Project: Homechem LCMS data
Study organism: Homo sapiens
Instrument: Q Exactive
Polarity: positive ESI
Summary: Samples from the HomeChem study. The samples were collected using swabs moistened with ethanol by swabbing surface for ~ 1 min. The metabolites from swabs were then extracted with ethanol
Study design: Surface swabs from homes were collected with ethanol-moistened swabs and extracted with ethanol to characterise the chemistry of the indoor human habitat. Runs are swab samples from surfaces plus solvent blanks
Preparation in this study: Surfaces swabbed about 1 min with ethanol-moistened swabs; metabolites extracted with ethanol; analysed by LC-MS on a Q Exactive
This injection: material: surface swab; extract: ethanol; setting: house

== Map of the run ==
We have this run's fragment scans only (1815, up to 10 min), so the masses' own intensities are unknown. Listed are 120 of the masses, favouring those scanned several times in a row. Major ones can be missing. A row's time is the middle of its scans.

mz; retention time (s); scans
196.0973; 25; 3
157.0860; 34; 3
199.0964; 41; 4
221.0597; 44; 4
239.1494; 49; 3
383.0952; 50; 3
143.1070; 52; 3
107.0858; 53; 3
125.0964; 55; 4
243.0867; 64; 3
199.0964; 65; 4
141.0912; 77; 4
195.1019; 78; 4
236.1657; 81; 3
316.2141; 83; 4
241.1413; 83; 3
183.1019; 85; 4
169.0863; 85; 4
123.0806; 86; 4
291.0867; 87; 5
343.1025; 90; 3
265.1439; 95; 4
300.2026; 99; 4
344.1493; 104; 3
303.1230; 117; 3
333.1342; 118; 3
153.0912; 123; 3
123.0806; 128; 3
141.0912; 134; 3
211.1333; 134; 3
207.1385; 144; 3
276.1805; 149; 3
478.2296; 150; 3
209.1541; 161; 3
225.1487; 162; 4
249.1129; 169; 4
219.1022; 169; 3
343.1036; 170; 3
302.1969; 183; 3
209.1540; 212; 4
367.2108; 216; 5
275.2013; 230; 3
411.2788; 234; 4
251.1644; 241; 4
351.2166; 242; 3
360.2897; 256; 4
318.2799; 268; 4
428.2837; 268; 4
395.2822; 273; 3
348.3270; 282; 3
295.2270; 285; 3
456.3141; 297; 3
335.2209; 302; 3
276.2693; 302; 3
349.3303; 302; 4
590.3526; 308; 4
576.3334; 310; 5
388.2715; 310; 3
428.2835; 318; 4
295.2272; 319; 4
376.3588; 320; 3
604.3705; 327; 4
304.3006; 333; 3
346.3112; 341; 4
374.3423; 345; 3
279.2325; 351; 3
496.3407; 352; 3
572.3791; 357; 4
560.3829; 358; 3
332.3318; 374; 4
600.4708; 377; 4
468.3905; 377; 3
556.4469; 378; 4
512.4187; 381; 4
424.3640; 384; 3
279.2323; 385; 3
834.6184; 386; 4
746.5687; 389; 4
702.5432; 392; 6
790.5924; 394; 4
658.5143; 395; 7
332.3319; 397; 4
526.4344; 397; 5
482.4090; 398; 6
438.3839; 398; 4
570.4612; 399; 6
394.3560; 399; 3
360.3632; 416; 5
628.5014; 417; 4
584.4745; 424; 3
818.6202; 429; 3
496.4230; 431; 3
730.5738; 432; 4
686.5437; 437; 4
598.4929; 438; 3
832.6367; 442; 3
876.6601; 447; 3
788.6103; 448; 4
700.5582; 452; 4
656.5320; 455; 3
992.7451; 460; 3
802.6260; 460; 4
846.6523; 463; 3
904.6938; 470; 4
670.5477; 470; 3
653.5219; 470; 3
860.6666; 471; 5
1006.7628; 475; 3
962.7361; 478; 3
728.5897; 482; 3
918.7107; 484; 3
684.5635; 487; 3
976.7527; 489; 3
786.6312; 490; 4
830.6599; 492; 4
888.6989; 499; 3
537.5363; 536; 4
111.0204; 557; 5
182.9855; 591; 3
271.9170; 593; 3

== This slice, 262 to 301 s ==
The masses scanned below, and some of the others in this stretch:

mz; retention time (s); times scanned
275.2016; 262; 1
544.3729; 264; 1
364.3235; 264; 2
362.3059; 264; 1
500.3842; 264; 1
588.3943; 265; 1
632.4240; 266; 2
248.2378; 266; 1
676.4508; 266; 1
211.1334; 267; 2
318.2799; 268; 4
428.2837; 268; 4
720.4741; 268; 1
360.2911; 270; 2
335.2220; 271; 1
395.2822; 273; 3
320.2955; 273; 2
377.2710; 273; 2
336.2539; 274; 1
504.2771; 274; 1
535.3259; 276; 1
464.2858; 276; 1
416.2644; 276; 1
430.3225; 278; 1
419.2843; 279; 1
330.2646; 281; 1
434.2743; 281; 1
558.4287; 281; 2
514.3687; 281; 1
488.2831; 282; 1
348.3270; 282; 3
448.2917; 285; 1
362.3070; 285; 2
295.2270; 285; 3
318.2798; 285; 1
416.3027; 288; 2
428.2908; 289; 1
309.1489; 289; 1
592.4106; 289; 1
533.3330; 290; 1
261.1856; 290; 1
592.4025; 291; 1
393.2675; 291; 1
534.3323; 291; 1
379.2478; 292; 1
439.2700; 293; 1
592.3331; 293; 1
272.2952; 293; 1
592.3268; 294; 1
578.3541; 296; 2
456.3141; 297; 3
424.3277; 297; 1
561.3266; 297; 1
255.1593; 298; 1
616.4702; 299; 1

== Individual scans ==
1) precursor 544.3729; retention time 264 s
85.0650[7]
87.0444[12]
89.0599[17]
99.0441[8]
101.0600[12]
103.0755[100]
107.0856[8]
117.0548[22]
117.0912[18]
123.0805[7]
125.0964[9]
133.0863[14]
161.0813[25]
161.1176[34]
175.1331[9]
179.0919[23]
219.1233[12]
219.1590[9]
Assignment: By mass alone: 161.1176 C8H17O3+, 161.0813 C7H13O4+, 117.0912 C6H13O2+, 117.0548 C5H9O3+, 103.0755 C5H11O2+.

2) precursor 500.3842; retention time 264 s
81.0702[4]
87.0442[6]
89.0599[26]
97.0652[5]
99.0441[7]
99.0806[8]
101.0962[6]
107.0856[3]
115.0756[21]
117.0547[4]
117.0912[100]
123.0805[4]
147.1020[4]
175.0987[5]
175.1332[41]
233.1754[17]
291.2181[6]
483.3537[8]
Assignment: By mass alone: 117.0912 C6H13O2+, 115.0756 C6H11O2+, 99.0806 C6H11O+, 99.0441 C5H7O2+, 89.0599 C4H9O2+. Often a marker: 89.0599 (polyethylene glycol unit); isomers are possible.

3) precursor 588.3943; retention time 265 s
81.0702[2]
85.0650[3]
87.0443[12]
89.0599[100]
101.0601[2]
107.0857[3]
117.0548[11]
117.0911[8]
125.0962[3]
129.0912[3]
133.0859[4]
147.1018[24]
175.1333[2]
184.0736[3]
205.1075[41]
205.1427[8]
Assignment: Best ion formula, uncertain: C27H58NO12+. The call may need more than this one scan.

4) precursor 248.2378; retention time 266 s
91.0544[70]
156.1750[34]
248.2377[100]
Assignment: [M]+ of C17H30N; best candidate, uncertain: Benzyl-dimethyl-octylammonium, CCCCCCCC[N+](C)(C)Cc1ccccc1. Likely class: Benzene and substituted derivatives.
Ranked candidates for C17H30N [M]+:
- Benzyl-dimethyl-octylammonium, CCCCCCCC[N+](C)(C)Cc1ccccc1: 64%
- none of these: 36%

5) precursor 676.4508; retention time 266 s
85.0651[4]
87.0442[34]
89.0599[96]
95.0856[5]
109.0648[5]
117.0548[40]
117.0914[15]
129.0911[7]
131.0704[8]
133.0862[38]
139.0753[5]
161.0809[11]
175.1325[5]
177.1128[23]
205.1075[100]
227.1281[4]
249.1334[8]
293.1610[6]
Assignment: By mass alone: 133.0862 C6H13O3+, 117.0914 C6H13O2+, 117.0548 C5H9O3+, 89.0599 C4H9O2+, 87.0442 C4H7O2+. Often a marker: 133.0862 (polyethylene glycol unit), 89.0599 (polyethylene glycol unit); isomers are possible.

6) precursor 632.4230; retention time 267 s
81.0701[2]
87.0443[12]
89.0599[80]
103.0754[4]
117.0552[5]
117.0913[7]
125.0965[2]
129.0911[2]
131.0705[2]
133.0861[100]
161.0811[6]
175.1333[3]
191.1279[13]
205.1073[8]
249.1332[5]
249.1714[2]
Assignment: Best ion formula, uncertain: C29H62NO13+.

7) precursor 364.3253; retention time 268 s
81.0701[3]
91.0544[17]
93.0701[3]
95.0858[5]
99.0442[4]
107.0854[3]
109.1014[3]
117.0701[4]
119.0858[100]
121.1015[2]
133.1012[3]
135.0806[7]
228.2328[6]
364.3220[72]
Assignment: By mass alone: 135.0806 C9H11O+, 119.0858 C9H11+, 95.0858 C7H11+, 91.0544 C7H7+. Often a marker: 91.0544 (benzyl or tropylium); isomers are possible.

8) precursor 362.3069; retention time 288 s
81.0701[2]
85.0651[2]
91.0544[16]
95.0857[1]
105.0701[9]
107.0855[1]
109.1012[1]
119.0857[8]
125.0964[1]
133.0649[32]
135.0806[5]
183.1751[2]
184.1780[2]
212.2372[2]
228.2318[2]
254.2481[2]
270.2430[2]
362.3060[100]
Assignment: Best ion formula, uncertain: C23H40NO2+.

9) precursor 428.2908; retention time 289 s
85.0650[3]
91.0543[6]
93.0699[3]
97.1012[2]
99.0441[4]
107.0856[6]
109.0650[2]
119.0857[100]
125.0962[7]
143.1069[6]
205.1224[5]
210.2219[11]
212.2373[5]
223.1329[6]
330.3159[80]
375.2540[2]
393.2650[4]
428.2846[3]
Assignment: By mass alone: 143.1069 C8H15O2+, 125.0962 C8H13O+, 119.0857 C9H11+, 107.0856 C8H11+, 91.0543 C7H7+.

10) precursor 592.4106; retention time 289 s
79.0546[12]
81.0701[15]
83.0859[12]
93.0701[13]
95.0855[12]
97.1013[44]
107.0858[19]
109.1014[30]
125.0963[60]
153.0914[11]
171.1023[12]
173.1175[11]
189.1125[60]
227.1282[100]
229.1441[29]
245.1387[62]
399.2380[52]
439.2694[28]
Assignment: By mass alone: 125.0963 C8H13O+, 109.1014 C8H13+, 107.0858 C8H11+, 97.1013 C7H13+, 81.0701 C6H9+.

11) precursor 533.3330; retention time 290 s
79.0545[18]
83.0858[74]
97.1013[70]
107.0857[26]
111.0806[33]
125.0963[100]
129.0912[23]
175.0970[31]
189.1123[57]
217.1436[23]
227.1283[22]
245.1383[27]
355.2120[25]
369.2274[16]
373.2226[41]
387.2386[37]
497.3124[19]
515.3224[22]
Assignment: Precursor loses H2O to 515.3224, 2 H2O to 497.3124. Best ion formula, uncertain: C27H49O10+.

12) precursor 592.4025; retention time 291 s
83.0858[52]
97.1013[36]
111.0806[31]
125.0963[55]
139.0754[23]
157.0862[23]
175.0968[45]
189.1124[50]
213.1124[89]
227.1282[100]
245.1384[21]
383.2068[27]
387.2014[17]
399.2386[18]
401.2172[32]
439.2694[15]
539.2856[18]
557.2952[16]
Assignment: By mass alone: 157.0862 C8H13O3+, 125.0963 C8H13O+, 111.0806 C7H11O+, 97.1013 C7H13+, 83.0858 C6H11+.

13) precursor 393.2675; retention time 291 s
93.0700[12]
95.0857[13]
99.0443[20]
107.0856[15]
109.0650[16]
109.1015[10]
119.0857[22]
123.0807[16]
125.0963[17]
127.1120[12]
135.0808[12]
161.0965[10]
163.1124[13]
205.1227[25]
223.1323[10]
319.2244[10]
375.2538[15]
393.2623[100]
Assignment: By mass alone: 125.0963 C8H13O+, 123.0807 C8H11O+, 119.0857 C9H11+, 109.0650 C7H9O+, 99.0443 C5H7O2+. Tentative formulas, best first: C20H41O5S+ 0.90. The first would be C20H40O5S as [M+H]+.

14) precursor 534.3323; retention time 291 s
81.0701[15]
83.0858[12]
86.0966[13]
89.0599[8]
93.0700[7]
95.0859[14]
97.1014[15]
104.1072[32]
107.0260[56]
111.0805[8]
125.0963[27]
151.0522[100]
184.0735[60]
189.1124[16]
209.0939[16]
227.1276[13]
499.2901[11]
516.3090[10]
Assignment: By mass alone: 125.0963 C8H13O+, 104.1072 C5H14NO+, 97.1014 C7H13+, 95.0859 C7H11+, 81.0701 C6H9+. Often a marker: 104.1072 (choline); isomers are possible.

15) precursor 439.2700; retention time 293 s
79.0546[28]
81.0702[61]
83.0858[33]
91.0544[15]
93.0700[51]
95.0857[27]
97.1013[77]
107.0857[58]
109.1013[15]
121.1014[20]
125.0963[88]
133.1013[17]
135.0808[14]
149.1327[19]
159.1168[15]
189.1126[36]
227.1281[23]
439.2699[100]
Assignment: Best ion formula, uncertain: C24H39O7+.

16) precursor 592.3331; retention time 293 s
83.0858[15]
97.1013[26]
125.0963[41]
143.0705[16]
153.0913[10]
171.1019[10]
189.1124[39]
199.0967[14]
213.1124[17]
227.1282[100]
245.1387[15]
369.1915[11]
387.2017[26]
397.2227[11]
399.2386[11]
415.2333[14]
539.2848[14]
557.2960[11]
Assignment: Precursor loses H2O + NH3 to 557.2960. Best ion formula, uncertain: C28H50NO12+.

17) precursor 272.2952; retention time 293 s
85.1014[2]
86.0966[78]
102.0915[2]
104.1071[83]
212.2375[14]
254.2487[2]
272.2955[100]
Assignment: Likely formula C17H38NO ([M]+, ion C17H38NO+).
Ranked candidates for C17H38NO [M]+:
- dodecyl-(2-hydroxypropyl)-dimethylazanium, CCCCCCCCCCCC[N+](C)(C)CC(C)O: 45%
- none of these: 55%

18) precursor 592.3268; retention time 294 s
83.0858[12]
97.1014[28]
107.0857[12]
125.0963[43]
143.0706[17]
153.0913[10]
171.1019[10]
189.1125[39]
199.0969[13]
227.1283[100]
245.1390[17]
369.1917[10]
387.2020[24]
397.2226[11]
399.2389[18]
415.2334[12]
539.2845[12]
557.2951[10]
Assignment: By mass alone: 143.0706 C7H11O3+, 125.0963 C8H13O+, 107.0857 C8H11+, 97.1014 C7H13+, 83.0858 C6H11+. Tentative formulas, best first: C28H51NO10P+ 0.56. The first would be C28H50NO10P as [M+H]+.

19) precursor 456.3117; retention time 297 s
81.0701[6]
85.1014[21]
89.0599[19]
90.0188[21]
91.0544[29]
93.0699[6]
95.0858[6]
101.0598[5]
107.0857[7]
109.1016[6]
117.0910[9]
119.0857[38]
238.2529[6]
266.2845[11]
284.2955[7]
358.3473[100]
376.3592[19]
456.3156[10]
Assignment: By mass alone: 119.0857 C9H11+, 117.0910 C6H13O2+, 91.0544 C7H7+, 89.0599 C4H9O2+, 85.1014 C6H13+. Often a marker: 91.0544 (benzyl or tropylium), 89.0599 (polyethylene glycol unit); isomers are possible.

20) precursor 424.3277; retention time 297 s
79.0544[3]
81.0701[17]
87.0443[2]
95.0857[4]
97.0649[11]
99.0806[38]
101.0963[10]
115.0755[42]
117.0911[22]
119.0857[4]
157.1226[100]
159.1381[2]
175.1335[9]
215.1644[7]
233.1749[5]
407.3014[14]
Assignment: Precursor loses NH3 to 407.3014. [M+NH4]+ of C21H42O7; best candidate, uncertain: C=CCOCC(C)OCC(C)OCC(C)OCC(C)OCC(C)OCC(C)O. Likely class: Organooxygen compounds.
Ranked candidates for C21H42O7 [M+NH4]+:
- C=CCOCC(C)OCC(C)OCC(C)OCC(C)OCC(C)OCC(C)O: 63%
- none of these: 37%

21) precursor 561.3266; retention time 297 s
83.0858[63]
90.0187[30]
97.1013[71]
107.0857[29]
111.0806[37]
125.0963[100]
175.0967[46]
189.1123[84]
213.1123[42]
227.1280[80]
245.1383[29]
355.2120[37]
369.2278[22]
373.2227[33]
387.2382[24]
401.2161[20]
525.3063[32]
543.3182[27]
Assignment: Precursor loses 2 H2O to 525.3063. Best ion formula, uncertain: C28H49O11+.

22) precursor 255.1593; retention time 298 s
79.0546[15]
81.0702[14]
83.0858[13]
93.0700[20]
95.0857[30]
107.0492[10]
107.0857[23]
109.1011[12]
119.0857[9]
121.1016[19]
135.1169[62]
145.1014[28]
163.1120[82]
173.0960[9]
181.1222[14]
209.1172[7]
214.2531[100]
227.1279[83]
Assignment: Precursor loses C2H4 to 227.1279, C6H10O4 to 109.1011. Likely formula C14H22O4 ([M+H]+, ion C14H23O4+).

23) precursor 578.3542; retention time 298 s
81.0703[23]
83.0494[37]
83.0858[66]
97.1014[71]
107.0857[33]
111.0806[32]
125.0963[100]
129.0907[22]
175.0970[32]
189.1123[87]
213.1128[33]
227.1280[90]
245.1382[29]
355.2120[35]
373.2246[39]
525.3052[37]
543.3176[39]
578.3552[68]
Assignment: Precursor loses H2O + NH3 to 543.3176. Best ion formula, uncertain: C28H52NO11+.

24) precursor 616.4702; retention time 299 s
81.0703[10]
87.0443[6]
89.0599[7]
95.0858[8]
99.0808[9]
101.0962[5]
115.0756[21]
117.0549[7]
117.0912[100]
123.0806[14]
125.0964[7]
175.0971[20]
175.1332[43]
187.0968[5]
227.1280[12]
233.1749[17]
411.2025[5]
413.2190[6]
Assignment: By mass alone: 123.0806 C8H11O+, 117.0912 C6H13O2+, 115.0756 C6H11O2+, 99.0808 C6H11O+, 81.0703 C6H9+. Tentative formulas, best first: C34H67NO6P+ 0.47.

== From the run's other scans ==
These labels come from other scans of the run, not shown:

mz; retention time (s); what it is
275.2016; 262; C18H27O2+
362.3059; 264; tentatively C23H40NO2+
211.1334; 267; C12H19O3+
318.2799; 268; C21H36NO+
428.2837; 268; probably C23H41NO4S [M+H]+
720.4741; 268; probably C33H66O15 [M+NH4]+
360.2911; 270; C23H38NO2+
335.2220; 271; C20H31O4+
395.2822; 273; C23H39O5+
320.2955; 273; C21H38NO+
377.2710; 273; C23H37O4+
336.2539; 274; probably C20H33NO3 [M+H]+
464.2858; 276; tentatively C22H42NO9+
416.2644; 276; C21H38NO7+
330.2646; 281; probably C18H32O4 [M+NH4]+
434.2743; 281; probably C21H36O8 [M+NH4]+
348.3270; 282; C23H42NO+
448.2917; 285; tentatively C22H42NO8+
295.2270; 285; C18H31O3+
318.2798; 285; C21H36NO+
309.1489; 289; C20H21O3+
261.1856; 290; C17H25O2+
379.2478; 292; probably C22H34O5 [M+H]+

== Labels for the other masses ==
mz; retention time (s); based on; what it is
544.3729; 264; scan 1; not assigned
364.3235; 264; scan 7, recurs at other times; not assigned (perhaps background, or a peak's tail)
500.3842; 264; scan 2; not assigned
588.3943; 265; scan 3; tentatively C27H58NO12+
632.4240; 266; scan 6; tentatively C29H62NO13+
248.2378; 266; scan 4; tentatively Benzyl-dimethyl-octylammonium, C17H30N [M]+, usually a lab contaminant
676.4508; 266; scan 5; not assigned
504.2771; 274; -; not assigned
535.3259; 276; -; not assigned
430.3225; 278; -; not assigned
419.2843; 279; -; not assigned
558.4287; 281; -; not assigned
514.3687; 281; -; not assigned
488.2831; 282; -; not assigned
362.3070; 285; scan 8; tentatively C23H40NO2+
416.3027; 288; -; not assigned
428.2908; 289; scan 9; not assigned
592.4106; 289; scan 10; not assigned
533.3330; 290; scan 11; tentatively C27H49O10+
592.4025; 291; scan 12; not assigned
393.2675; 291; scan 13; not assigned
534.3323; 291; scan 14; not assigned
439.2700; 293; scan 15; tentatively C24H39O7+
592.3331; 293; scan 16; tentatively C28H50NO12+
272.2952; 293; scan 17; probably C17H38NO [M]+
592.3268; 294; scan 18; not assigned
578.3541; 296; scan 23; tentatively C28H52NO11+
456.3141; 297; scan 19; not assigned
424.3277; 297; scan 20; tentatively C=CCOCC(C)OCC(C)OCC(C)OCC(C)OCC(C)OCC(C)O, C21H42O7 [M+NH4]+, usually a lab contaminant
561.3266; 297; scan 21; tentatively C28H49O11+
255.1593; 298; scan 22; probably C14H22O4 [M+H]+
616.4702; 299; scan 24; not assigned